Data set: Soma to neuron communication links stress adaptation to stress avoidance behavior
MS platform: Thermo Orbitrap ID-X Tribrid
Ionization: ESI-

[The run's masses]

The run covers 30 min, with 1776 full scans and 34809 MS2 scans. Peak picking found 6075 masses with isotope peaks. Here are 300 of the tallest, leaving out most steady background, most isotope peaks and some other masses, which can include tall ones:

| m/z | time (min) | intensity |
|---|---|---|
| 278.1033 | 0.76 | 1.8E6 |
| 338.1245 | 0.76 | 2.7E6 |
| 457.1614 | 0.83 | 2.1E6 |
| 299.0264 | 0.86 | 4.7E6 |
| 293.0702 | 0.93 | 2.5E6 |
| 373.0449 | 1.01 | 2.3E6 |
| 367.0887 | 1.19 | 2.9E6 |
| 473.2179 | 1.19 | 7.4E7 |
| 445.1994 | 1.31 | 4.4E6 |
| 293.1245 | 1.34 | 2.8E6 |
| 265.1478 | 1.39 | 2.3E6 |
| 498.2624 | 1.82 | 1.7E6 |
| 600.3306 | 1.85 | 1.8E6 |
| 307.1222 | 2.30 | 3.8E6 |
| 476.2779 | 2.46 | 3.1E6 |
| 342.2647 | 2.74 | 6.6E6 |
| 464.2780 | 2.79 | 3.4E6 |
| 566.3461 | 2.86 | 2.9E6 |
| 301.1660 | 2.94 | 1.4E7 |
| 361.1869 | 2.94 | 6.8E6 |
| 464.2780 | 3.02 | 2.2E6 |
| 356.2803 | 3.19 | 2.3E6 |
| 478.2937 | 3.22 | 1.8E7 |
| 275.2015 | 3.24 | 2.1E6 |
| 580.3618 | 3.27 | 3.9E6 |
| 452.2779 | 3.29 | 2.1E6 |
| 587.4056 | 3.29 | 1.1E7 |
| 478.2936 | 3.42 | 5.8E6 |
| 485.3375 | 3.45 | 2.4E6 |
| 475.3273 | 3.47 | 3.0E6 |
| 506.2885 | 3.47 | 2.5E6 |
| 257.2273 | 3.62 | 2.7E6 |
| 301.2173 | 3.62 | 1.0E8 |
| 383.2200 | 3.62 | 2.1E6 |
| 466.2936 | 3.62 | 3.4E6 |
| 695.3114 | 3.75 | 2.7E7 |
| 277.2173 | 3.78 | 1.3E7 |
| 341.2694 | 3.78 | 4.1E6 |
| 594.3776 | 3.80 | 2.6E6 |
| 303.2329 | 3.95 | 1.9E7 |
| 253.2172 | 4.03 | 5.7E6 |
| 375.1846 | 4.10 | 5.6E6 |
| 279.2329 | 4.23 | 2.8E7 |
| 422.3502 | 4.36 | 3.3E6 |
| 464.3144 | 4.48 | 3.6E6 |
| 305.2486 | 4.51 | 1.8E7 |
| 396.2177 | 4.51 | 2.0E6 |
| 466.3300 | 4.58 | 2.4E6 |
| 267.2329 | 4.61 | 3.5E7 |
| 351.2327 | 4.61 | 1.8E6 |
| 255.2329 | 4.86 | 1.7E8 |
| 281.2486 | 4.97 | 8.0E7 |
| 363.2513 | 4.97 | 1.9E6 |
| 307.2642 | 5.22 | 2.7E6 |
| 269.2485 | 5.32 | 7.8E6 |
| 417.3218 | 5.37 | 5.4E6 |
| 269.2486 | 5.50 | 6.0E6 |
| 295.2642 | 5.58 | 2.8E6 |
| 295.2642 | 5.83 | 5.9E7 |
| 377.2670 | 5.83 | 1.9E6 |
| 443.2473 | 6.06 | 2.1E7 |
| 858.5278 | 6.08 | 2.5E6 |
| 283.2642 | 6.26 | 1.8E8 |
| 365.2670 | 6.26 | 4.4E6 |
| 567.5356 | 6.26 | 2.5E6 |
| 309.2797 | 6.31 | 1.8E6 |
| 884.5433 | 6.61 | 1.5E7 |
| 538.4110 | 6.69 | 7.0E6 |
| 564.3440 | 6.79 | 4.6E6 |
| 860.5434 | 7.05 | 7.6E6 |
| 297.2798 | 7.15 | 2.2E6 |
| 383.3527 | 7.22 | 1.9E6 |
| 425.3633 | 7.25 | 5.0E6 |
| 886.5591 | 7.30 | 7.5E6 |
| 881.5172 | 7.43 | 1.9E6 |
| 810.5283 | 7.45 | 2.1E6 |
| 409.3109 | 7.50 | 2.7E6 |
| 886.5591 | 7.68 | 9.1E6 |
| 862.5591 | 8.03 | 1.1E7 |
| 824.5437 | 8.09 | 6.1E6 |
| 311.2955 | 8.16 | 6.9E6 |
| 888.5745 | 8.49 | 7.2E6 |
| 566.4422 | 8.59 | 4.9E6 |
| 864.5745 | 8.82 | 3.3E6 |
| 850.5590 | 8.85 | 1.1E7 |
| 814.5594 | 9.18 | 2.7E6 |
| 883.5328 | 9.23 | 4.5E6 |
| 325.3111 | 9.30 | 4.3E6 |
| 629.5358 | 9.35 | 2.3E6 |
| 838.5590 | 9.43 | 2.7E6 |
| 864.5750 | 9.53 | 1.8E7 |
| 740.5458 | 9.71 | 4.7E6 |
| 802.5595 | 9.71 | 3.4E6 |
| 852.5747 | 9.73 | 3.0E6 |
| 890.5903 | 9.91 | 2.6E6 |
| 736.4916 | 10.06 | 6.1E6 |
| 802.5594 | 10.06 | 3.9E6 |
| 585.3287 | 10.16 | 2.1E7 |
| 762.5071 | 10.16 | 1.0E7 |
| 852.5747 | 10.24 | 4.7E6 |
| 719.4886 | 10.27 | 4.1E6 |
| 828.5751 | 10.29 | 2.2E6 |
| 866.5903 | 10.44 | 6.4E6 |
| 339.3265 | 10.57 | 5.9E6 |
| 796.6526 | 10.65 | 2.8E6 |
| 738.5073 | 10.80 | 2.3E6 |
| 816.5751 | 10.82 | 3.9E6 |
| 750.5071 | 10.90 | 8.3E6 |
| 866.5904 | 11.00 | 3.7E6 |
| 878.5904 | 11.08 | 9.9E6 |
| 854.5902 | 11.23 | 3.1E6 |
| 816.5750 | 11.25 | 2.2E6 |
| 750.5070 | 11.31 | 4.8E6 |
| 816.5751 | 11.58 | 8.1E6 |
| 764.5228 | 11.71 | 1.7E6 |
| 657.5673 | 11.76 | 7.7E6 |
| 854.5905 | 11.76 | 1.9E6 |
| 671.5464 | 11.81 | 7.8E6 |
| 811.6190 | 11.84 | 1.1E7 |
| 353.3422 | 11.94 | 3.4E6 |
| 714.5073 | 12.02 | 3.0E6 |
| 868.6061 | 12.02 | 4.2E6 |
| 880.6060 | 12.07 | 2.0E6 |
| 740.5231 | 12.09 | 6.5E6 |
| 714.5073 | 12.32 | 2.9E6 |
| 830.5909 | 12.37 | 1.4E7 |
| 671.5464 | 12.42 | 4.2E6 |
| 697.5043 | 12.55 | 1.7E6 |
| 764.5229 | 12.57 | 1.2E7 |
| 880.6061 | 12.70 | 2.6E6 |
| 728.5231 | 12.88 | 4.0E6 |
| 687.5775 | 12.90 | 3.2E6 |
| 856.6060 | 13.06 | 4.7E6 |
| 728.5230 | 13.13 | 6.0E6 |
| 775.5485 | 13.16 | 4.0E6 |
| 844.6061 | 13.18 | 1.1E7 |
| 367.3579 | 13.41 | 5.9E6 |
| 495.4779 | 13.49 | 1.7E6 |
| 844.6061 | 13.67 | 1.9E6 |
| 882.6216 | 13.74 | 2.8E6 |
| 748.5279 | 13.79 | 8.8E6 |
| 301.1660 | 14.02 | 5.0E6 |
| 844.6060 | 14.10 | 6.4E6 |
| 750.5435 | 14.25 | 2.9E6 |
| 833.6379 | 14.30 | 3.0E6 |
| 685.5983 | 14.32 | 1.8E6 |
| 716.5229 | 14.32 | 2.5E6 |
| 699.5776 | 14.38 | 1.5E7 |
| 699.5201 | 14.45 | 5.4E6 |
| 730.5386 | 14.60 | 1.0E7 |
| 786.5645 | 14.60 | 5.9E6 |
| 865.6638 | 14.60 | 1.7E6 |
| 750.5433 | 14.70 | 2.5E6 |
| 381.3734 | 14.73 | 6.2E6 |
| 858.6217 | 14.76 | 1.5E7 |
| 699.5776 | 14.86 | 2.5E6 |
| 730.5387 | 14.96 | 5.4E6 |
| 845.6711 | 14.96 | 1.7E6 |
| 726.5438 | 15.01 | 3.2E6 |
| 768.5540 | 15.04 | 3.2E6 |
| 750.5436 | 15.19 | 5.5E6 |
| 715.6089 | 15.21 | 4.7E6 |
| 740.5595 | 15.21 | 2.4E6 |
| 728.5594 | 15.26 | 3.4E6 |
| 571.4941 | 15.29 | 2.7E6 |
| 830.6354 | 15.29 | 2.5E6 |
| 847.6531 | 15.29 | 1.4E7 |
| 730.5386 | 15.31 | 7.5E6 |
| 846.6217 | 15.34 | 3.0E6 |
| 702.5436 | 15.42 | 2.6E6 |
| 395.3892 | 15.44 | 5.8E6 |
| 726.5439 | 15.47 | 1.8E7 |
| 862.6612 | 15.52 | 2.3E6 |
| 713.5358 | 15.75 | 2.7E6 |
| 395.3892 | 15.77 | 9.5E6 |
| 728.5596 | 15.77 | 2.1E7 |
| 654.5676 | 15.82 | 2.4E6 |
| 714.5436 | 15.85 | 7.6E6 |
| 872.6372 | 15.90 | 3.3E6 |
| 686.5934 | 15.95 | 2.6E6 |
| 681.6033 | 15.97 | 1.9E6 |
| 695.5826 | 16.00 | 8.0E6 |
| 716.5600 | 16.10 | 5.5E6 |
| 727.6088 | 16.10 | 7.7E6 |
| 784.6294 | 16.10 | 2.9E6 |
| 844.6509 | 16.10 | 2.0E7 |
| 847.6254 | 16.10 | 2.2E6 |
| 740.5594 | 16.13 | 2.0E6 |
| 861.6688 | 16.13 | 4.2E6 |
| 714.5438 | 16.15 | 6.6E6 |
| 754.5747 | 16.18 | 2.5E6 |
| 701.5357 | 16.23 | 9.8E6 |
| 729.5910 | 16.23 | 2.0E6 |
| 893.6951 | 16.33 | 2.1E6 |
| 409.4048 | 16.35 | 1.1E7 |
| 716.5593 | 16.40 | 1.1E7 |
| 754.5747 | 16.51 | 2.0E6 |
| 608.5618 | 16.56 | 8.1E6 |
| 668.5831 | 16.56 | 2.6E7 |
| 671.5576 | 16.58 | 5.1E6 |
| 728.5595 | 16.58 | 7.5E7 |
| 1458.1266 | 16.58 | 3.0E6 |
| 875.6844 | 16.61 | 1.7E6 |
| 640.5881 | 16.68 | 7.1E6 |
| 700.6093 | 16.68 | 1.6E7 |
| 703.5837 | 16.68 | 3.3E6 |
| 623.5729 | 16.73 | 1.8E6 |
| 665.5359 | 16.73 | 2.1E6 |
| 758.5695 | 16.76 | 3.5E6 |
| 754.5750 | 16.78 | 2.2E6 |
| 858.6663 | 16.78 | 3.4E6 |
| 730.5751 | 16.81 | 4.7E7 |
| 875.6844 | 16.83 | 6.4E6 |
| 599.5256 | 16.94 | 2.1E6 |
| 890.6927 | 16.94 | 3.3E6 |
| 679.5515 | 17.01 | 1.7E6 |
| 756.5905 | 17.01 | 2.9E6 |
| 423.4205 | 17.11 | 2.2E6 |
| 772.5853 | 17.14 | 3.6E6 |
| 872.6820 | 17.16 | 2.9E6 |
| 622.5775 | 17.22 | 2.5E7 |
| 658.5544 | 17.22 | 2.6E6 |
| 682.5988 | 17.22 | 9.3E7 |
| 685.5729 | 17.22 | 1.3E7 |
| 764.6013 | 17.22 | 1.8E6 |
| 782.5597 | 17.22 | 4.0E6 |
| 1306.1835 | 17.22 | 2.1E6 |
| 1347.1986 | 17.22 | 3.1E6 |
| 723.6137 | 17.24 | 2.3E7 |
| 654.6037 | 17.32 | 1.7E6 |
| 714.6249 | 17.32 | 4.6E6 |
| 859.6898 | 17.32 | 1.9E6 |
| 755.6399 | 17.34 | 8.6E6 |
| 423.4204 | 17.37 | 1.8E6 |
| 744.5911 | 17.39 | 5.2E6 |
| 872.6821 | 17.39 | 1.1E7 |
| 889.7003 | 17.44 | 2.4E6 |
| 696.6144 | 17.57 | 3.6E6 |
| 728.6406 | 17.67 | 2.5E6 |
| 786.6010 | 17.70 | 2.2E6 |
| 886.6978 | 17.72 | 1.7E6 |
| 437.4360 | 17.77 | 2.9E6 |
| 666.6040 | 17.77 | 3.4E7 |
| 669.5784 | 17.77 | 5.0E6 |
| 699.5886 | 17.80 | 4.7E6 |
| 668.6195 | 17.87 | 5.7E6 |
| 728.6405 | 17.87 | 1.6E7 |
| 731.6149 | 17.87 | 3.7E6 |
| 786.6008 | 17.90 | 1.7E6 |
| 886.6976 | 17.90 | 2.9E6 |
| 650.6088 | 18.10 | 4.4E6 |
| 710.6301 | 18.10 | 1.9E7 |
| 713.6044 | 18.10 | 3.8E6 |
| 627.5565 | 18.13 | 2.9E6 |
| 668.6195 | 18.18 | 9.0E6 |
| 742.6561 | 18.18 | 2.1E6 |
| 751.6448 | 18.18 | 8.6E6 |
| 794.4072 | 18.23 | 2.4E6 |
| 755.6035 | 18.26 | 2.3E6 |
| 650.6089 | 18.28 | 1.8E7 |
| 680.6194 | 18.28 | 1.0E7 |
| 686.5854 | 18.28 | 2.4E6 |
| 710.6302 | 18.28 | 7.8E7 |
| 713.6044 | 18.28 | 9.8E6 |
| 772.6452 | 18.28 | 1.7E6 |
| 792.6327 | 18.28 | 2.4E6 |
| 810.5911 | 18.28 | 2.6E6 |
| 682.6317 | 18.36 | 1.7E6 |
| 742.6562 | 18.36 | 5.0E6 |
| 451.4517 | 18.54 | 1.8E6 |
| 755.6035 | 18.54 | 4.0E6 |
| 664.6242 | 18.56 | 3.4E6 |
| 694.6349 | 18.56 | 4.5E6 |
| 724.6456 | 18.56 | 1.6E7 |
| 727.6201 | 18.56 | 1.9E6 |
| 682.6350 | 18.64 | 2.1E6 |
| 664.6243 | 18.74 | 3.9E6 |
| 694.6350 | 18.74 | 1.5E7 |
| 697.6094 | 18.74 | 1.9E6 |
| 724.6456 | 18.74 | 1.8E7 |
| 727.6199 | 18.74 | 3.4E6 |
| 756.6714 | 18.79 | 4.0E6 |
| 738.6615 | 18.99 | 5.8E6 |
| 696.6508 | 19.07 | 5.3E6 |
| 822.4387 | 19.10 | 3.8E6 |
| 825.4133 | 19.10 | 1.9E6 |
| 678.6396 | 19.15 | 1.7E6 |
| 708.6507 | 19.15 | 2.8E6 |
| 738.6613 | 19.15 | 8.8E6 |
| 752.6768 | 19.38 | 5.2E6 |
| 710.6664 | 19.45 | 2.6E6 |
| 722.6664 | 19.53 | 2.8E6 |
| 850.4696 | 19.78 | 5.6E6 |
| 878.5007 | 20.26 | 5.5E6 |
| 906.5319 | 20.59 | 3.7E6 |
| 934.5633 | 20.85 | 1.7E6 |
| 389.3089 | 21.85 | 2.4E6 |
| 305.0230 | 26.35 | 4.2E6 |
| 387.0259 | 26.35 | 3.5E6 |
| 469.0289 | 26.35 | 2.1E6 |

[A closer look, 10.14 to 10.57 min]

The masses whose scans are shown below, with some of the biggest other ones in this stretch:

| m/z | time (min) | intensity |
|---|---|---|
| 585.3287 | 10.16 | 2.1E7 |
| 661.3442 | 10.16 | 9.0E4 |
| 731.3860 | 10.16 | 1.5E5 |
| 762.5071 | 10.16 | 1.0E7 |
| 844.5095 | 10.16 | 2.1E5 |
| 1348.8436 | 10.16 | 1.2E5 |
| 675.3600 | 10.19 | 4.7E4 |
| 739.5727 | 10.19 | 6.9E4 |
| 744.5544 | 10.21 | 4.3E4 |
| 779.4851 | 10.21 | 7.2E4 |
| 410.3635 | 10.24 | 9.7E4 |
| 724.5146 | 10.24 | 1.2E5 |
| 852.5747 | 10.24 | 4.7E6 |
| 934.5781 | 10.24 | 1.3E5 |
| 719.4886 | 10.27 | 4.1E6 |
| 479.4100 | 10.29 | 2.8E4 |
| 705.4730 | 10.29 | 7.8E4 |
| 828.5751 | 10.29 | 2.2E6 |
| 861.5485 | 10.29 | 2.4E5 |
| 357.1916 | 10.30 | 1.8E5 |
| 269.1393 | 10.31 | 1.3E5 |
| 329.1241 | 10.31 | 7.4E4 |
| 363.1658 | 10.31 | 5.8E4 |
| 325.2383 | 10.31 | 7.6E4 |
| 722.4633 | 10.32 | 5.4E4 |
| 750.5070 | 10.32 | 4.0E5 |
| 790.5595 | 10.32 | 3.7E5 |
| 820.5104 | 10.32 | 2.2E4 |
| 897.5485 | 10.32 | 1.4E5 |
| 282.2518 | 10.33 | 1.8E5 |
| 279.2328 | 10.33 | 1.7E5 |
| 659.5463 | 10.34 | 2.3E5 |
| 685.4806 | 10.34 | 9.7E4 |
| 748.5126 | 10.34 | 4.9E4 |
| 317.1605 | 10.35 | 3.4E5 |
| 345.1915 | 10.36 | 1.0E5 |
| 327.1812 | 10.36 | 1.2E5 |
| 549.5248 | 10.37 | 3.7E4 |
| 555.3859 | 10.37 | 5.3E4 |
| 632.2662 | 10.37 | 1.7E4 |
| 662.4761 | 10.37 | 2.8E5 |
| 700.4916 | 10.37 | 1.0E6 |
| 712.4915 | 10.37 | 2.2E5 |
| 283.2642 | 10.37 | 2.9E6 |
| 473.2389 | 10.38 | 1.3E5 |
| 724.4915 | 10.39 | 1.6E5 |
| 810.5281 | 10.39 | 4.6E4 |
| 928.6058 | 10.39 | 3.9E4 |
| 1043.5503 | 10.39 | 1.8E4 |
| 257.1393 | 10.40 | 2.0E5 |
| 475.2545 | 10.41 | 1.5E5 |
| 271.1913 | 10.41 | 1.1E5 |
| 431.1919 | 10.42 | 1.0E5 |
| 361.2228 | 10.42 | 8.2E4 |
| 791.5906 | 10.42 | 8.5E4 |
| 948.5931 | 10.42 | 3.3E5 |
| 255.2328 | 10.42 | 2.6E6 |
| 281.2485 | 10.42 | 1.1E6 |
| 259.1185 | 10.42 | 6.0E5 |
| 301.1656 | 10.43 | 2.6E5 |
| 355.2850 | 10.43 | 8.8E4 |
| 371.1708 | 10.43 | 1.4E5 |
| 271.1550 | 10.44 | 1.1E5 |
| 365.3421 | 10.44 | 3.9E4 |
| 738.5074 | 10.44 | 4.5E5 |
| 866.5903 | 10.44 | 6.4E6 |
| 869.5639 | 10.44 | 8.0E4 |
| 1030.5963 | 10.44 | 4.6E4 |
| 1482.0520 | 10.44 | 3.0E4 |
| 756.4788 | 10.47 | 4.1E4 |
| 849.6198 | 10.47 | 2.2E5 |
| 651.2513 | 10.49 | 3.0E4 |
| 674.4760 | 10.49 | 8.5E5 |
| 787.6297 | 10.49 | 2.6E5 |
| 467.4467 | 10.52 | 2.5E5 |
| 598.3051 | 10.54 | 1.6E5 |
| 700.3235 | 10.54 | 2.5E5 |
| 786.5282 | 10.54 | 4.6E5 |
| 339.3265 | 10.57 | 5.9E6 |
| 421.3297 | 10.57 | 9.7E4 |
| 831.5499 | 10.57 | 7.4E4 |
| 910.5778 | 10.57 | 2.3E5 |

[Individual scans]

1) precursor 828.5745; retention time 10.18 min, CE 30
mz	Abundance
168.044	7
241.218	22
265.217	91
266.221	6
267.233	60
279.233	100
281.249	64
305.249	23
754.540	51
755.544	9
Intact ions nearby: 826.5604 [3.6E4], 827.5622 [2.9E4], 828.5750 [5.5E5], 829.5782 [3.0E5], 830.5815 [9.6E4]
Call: PC 35:3, C43H80NO8P, [M+CH3COO]-; phosphatidylcholine by its class-specific fragments.
Peak formulas, by exact mass: 168.044 C4H11NO4P-; 241.218 C15H29O2-; 265.217 C17H29O2-; 267.233 C17H31O2-; 279.233 C18H31O2-; 281.249 C18H33O2-; 305.249 C20H33O2-; 754.540 C42H77NO8P- (loss of C3H6O2)

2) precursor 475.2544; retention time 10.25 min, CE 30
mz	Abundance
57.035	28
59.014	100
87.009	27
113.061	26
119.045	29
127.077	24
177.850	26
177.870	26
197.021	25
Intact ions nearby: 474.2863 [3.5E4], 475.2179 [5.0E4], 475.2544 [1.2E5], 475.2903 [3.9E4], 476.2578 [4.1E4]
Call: Tentative composition C23H39O10-. A better scan would help confirm this.
Peak formulas, by exact mass: 57.035 C3H5O-; 59.014 C2H3O2-; 87.009 C3H3O3-; 113.061 C6H9O2-; 127.077 C7H11O2-

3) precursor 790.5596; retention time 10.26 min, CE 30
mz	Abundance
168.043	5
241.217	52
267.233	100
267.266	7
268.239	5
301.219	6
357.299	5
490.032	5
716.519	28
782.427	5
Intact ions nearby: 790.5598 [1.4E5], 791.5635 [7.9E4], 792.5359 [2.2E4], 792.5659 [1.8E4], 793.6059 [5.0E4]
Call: Composition C42H81NO10P-; not identified further. Likely class: Glycerophospholipids. A better scan would help confirm this.
Peak formulas, by exact mass: 168.043 C4H11NO4P-; 241.217 C15H29O2-; 267.233 C17H31O2-

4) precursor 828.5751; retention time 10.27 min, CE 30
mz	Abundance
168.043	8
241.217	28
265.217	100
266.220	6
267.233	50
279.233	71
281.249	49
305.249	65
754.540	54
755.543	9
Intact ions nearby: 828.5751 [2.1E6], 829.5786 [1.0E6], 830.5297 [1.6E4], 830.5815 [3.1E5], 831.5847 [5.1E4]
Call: phosphatidylcholine; PC 35:3; C43H80NO8P; [M+CH3COO]-.
Peak formulas, by exact mass: 168.043 C4H11NO4P-; 241.217 C15H29O2-; 265.217 C17H29O2-; 267.233 C17H31O2-; 279.233 C18H31O2-; 281.249 C18H33O2-; 305.249 C20H33O2-; 754.540 C42H77NO8P- (loss of C3H6O2)

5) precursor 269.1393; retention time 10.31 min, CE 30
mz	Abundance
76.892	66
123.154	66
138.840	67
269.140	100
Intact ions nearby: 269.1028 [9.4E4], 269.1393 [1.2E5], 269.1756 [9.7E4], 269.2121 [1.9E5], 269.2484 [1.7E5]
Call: Tentative composition C14H21O5-. A better scan would help confirm this. The spectrum may be mixed.

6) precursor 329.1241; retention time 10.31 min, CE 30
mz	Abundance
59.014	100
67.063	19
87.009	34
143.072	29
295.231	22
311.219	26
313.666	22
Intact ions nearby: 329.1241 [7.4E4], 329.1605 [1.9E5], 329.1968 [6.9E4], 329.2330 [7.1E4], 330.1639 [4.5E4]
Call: Composition C15H21O8-; not identified further. A better scan would help confirm this. The spectrum may be mixed.
Peak formulas, by exact mass: 59.014 C2H3O2-; 87.009 C3H3O3-; 143.072 C7H11O3-

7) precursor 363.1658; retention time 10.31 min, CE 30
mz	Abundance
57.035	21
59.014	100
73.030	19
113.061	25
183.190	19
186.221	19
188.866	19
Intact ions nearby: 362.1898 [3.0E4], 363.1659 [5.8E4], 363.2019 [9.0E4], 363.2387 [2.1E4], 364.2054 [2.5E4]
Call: Tentative composition C16H27O9-. The spectrum may be mixed.
Peak formulas, by exact mass: 57.035 C3H5O-; 59.014 C2H3O2-; 73.030 C3H5O2-; 113.061 C6H9O2-

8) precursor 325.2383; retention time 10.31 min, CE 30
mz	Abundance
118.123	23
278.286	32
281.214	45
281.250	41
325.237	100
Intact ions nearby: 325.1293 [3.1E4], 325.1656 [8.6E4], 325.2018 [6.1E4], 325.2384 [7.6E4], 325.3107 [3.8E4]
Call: Tentative composition C19H33O4-. A better scan would help confirm this. The spectrum may be mixed.

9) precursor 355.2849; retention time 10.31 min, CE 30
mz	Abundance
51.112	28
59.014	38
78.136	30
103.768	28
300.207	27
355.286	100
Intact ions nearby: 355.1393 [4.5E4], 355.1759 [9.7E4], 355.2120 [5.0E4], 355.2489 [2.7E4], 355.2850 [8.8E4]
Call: Composition C21H39O4-; not identified further. A better scan would help confirm this. The spectrum may be mixed.

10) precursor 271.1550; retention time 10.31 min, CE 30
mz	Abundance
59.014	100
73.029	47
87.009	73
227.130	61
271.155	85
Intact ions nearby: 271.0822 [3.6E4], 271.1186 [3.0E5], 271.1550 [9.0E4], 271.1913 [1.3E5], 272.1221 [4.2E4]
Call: Tentative composition C14H23O5-. A better scan would help confirm this. The spectrum may be mixed.
Peak formulas, by exact mass: 59.014 C2H3O2-; 73.029 C3H5O2-; 87.009 C3H3O3-; 271.155 C14H23O5- precursor

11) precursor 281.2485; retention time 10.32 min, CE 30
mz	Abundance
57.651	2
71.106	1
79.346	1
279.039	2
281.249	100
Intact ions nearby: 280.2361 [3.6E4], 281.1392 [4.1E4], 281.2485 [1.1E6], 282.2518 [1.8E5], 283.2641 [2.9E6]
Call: Tentative composition C18H33O2-. A better scan would help confirm this.

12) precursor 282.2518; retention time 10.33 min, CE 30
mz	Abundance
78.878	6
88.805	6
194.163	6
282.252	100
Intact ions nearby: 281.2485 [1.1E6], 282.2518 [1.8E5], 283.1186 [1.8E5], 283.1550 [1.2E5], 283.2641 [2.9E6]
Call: Tentative composition C18H33O2-. What was isolated is the M+1 isotope of that ion.

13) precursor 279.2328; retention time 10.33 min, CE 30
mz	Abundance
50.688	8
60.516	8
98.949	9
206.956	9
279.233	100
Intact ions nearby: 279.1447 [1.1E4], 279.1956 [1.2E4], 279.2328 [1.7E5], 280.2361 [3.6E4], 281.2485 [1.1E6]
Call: Composition C18H31O2-; not identified further. Possibly formed in the source.

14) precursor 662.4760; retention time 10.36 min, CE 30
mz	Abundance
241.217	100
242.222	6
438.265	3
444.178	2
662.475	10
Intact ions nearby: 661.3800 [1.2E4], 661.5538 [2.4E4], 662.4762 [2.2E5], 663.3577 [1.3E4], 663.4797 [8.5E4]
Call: Lipid PE 30:0 (C35H70NO8P, [M-H]-); chains and positions are not fixed.
Peak formulas, by exact mass: 241.217 C15H29O2-; 662.475 C35H69NO8P- precursor

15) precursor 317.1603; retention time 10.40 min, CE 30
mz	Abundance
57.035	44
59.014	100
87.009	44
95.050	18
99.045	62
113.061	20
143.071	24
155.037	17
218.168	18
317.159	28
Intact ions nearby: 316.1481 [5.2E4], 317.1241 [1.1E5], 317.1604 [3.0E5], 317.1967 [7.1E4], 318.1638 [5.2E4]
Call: Composition C15H25O7-; not identified further.
Peak formulas, by exact mass: 57.035 C3H5O-; 59.014 C2H3O2-; 87.009 C3H3O3-; 95.050 C6H7O-; 99.045 C5H7O2-; 113.061 C6H9O2-; 143.071 C7H11O3-; 317.159 C15H25O7- precursor

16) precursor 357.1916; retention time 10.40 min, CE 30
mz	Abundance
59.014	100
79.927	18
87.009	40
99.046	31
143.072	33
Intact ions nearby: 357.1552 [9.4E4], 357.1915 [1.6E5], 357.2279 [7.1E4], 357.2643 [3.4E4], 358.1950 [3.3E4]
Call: Composition C18H29O7-; not identified further.
Peak formulas, by exact mass: 59.014 C2H3O2-; 87.009 C3H3O3-; 99.046 C5H7O2-; 143.072 C7H11O3-

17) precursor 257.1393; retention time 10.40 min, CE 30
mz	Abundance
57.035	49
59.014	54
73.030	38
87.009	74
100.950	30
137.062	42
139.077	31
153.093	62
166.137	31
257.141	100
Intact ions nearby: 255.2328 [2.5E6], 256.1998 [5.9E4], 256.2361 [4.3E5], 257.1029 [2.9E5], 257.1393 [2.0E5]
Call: Composition C13H21O5-; not identified further.
Peak formulas, by exact mass: 57.035 C3H5O-; 59.014 C2H3O2-; 73.030 C3H5O2-; 87.009 C3H3O3-; 137.062 C8H9O2-; 139.077 C8H11O2-; 153.093 C9H13O2-; 257.141 C13H21O5- precursor

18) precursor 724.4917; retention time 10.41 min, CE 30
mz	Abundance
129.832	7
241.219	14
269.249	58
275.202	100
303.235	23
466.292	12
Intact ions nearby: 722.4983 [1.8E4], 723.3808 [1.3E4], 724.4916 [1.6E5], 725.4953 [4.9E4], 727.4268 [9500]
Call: Likely formula C40H72NO8P ([M-H]-, ion C40H71NO8P-). Likely class: Glycerophospholipids.
Peak formulas, by exact mass: 269.249 C17H33O2-; 275.202 C18H27O2-

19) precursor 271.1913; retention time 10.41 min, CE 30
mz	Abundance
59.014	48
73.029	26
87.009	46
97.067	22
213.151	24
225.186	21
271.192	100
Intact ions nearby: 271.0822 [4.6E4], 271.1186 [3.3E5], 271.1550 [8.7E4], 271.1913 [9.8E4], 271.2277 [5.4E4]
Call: Composition C15H27O4-; not identified further.
Peak formulas, by exact mass: 59.014 C2H3O2-; 73.029 C3H5O2-; 87.009 C3H3O3-; 97.067 C6H9O-; 225.186 C14H25O2- (loss of CH2O2); 271.192 C15H27O4- precursor

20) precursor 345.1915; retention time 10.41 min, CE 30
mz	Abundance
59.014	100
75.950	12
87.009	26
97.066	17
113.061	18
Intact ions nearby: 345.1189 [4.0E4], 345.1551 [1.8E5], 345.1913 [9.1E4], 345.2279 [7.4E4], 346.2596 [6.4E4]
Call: Composition C17H29O7-; not identified further.
Peak formulas, by exact mass: 59.014 C2H3O2-; 87.009 C3H3O3-; 97.066 C6H9O-; 113.061 C6H9O2-

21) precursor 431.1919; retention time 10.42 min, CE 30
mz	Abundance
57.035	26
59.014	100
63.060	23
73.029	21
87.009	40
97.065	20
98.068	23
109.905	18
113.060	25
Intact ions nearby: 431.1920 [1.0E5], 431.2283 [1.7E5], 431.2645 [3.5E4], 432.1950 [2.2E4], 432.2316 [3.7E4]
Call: Composition C20H31O10-; not identified further.
Peak formulas, by exact mass: 57.035 C3H5O-; 59.014 C2H3O2-; 73.029 C3H5O2-; 87.009 C3H3O3-; 97.065 C6H9O-; 113.060 C6H9O2-

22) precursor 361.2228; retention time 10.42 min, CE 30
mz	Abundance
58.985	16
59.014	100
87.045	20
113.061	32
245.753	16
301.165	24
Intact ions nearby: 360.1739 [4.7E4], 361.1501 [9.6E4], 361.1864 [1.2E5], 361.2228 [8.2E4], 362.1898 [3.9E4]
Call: Composition C18H33O7-; not identified further.
Peak formulas, by exact mass: 59.014 C2H3O2-; 87.045 C4H7O2-; 113.061 C6H9O2-; 301.165 C15H25O6- (loss of C3H8O)

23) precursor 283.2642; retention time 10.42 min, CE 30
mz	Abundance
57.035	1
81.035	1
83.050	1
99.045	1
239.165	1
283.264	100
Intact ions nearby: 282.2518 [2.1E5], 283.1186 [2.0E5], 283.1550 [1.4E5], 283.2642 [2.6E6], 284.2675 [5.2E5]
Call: Likely formula C18H36O2 ([M-H]-, ion C18H35O2-). Likely class: Fatty Acyls.
Peak formulas, by exact mass: 57.035 C3H5O-; 81.035 C5H5O-; 83.050 C5H7O-; 99.045 C5H7O2-; 283.264 C18H35O2- precursor

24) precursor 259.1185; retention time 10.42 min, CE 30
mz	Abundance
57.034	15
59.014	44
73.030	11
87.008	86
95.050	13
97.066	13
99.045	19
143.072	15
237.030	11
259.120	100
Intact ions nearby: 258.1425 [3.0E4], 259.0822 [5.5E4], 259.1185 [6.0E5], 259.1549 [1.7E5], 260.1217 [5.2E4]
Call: Composition C12H19O6-; not identified further.
Peak formulas, by exact mass: 57.034 C3H5O-; 59.014 C2H3O2-; 73.030 C3H5O2-; 87.008 C3H3O3-; 95.050 C6H7O-; 97.066 C6H9O-; 99.045 C5H7O2-; 143.072 C7H11O3-; 259.120 C12H19O6- precursor

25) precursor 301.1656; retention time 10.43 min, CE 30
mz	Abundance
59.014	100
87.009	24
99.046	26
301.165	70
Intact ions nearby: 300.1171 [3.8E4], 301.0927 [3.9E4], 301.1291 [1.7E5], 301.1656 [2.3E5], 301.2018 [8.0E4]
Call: Composition C15H25O6-; not identified further.
Peak formulas, by exact mass: 59.014 C2H3O2-; 87.009 C3H3O3-; 99.046 C5H7O2-; 301.165 C15H25O6- precursor

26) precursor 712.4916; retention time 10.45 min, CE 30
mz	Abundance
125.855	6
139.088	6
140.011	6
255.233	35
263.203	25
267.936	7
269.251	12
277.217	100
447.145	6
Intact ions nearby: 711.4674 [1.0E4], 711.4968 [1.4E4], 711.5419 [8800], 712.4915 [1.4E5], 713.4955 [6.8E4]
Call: [M-H]- of PE 16:0_18:3, C39H72NO8P (rule-based lipid annotation).
Peak formulas, by exact mass: 140.011 C2H7NO4P-; 255.233 C16H31O2-; 263.203 C17H27O2-; 277.217 C18H29O2-

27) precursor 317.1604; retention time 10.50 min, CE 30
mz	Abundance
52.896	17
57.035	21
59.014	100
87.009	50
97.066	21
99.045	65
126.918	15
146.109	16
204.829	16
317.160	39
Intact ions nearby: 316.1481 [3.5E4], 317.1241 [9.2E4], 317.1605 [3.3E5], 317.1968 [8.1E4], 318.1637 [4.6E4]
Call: Tentative composition C15H25O7-.
Peak formulas, by exact mass: 57.035 C3H5O-; 59.014 C2H3O2-; 87.009 C3H3O3-; 97.066 C6H9O-; 99.045 C5H7O2-; 317.160 C15H25O7- precursor

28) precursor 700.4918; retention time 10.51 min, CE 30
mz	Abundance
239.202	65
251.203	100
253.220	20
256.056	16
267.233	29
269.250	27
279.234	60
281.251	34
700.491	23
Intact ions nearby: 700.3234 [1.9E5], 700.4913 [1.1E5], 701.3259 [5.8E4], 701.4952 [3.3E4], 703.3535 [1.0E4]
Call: Composition C38H71NO8P-; not identified further. The spectrum may be mixed.

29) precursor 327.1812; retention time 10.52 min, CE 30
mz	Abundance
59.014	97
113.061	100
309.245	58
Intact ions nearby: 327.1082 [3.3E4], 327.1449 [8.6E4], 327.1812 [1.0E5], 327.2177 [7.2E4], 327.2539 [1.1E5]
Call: Tentative composition C17H27O6-. The spectrum may be mixed.
Peak formulas, by exact mass: 59.014 C2H3O2-; 113.061 C6H9O2-

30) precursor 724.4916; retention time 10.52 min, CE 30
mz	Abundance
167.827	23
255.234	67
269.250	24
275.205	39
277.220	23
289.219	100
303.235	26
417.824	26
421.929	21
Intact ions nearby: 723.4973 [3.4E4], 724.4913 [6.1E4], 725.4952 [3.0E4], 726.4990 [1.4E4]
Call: Composition C40H71NO8P-; not identified further. A better scan would help confirm this.

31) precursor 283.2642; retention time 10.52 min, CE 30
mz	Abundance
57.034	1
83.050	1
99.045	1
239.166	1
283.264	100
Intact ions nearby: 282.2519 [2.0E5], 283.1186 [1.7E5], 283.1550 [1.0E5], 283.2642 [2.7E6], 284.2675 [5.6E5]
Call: Likely formula C18H36O2 ([M-H]-, ion C18H35O2-).
Peak formulas, by exact mass: 57.034 C3H5O-; 83.050 C5H7O-; 99.045 C5H7O2-; 283.264 C18H35O2- precursor

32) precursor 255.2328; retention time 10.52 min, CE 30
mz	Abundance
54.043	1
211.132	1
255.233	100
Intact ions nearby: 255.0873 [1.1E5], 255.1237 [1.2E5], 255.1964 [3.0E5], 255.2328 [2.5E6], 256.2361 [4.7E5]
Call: Tentative composition C16H31O2-. A better scan would help confirm this.

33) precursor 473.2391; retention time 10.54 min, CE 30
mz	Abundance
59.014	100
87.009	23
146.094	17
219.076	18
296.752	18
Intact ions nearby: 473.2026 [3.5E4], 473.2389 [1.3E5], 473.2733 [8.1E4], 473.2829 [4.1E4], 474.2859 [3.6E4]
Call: Tentative composition C23H37O10-. Another ion of the same compound would help confirm this. The spectrum may be mixed.
Peak formulas, by exact mass: 59.014 C2H3O2-; 87.009 C3H3O3-

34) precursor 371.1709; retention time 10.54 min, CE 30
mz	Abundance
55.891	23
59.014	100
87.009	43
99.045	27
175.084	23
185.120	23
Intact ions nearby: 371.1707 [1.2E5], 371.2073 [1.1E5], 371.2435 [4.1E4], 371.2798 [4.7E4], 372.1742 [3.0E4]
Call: Tentative composition C18H27O8-. The spectrum may be mixed.
Peak formulas, by exact mass: 59.014 C2H3O2-; 87.009 C3H3O3-; 99.045 C5H7O2-

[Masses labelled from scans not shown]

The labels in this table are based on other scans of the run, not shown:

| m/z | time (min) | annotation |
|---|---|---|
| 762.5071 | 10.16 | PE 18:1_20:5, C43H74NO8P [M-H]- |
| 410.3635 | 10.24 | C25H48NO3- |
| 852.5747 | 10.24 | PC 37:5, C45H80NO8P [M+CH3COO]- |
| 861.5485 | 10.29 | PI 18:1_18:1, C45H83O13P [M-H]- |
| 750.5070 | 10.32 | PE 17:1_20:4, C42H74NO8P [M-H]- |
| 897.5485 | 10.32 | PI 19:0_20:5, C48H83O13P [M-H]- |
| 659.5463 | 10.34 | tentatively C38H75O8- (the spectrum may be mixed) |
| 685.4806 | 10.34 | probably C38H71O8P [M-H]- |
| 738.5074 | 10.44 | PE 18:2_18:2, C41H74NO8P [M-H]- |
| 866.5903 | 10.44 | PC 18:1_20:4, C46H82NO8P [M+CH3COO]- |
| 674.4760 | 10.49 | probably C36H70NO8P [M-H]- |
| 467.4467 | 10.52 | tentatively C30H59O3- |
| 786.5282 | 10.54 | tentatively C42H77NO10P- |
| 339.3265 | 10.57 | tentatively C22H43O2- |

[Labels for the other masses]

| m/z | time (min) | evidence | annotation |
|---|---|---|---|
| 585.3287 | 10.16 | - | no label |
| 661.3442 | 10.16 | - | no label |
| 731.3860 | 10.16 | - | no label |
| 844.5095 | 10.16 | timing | probably [M-H+CH3COONa]- of the molecule that gives 762.5071 (PE 18:1_20:5) |
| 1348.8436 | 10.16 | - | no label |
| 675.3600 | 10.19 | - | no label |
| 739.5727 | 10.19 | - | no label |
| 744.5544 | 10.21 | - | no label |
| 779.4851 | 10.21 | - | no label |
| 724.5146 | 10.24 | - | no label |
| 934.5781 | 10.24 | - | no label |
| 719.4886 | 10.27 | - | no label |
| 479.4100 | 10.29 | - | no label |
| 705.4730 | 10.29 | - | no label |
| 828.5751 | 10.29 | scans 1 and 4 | PC 35:3, C43H80NO8P [M+CH3COO]- |
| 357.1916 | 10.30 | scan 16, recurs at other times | C18H29O7- (perhaps background, or a peak's tail) |
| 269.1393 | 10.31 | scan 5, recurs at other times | tentatively C14H21O5- (the spectrum may be mixed) (perhaps background, or a peak's tail) |
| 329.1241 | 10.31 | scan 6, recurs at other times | probably C15H21O8- (the spectrum may be mixed) (perhaps background, or a peak's tail) |
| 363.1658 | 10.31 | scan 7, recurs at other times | tentatively C16H27O9- (the spectrum may be mixed) (perhaps background, or a peak's tail) |
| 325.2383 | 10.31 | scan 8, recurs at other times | tentatively C19H33O4- (the spectrum may be mixed) (perhaps background, or a peak's tail) |
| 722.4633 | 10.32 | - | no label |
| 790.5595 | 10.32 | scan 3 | probably C42H81NO10P- |
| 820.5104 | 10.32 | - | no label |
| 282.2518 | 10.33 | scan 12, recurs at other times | perhaps an isotope peak of C18H33O2- (perhaps background, or a peak's tail) |
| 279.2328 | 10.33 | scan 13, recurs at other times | probably C18H31O2- (perhaps background, or a peak's tail) |
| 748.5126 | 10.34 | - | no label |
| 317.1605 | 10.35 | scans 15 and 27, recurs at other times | C15H25O7- (perhaps background, or a peak's tail) |
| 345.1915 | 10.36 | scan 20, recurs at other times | C17H29O7- (perhaps background, or a peak's tail) |
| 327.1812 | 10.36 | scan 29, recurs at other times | tentatively C17H27O6- (the spectrum may be mixed) (perhaps background, or a peak's tail) |
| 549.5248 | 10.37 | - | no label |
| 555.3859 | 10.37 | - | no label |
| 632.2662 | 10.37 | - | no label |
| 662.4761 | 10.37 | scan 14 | PE 30:0, C35H70NO8P [M-H]- |
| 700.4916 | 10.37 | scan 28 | probably C38H71NO8P- (the spectrum may be mixed) |
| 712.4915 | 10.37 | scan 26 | PE 16:0_18:3, C39H72NO8P [M-H]- |
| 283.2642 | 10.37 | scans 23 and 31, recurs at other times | probably C18H36O2 [M-H]- (perhaps background, or a peak's tail) |
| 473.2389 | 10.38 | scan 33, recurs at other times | tentatively C23H37O10- (the spectrum may be mixed) (perhaps background, or a peak's tail) |
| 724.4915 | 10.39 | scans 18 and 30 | probably C40H72NO8P [M-H]- |
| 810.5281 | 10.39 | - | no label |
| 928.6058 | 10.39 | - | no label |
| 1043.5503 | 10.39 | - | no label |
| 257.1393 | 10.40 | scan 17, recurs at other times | C13H21O5- (perhaps background, or a peak's tail) |
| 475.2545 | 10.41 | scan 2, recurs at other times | tentatively C23H39O10- (perhaps background, or a peak's tail) |
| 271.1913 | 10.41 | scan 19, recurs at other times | C15H27O4- (perhaps background, or a peak's tail) |
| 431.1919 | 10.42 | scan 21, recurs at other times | C20H31O10- (perhaps background, or a peak's tail) |
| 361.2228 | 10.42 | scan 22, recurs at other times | C18H33O7- (perhaps background, or a peak's tail) |
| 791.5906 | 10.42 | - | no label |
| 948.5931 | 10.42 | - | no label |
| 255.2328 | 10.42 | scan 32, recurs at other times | tentatively C16H31O2- (perhaps background, or a peak's tail) |
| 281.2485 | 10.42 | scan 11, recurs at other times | tentatively C18H33O2- (perhaps background, or a peak's tail) |
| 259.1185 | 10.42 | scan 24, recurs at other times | C12H19O6- (perhaps background, or a peak's tail) |
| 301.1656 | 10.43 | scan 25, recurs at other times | C15H25O6- (perhaps background, or a peak's tail) |
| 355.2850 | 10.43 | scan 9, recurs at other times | probably C21H39O4- (the spectrum may be mixed) (perhaps background, or a peak's tail) |
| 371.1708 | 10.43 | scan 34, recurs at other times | tentatively C18H27O8- (the spectrum may be mixed) (perhaps background, or a peak's tail) |
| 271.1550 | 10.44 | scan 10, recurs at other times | tentatively C14H23O5- (the spectrum may be mixed) (perhaps background, or a peak's tail) |
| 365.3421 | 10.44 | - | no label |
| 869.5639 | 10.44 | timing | probably [M+NO3]- of the molecule that gives 866.5903 (PC 18:1_20:4) |
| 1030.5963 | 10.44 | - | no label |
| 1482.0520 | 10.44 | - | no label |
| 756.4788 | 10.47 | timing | probably [M-H+CH3COONa]- of the molecule that gives 674.4760 (C36H70NO8P) |
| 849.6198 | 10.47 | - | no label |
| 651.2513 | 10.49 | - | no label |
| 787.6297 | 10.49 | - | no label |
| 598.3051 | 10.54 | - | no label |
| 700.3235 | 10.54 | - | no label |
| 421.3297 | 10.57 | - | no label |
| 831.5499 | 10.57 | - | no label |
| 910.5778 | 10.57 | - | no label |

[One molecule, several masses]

- At 10.16 min, 2 masses probably come from one molecule, PE 18:1_20:5 (C43H74NO8P): 762.5071 [M-H]- and 844.5095 [M-H+CH3COONa]-.
- At 10.44 min, 2 masses probably come from one molecule, PC 18:1_20:4 (C46H82NO8P): 866.5903 [M+CH3COO]- and 869.5639 [M+NO3]-.
- At 10.49 min, 2 masses probably come from one molecule, C36H70NO8P: 674.4760 [M-H]- and 756.4788 [M-H+CH3COONa]-.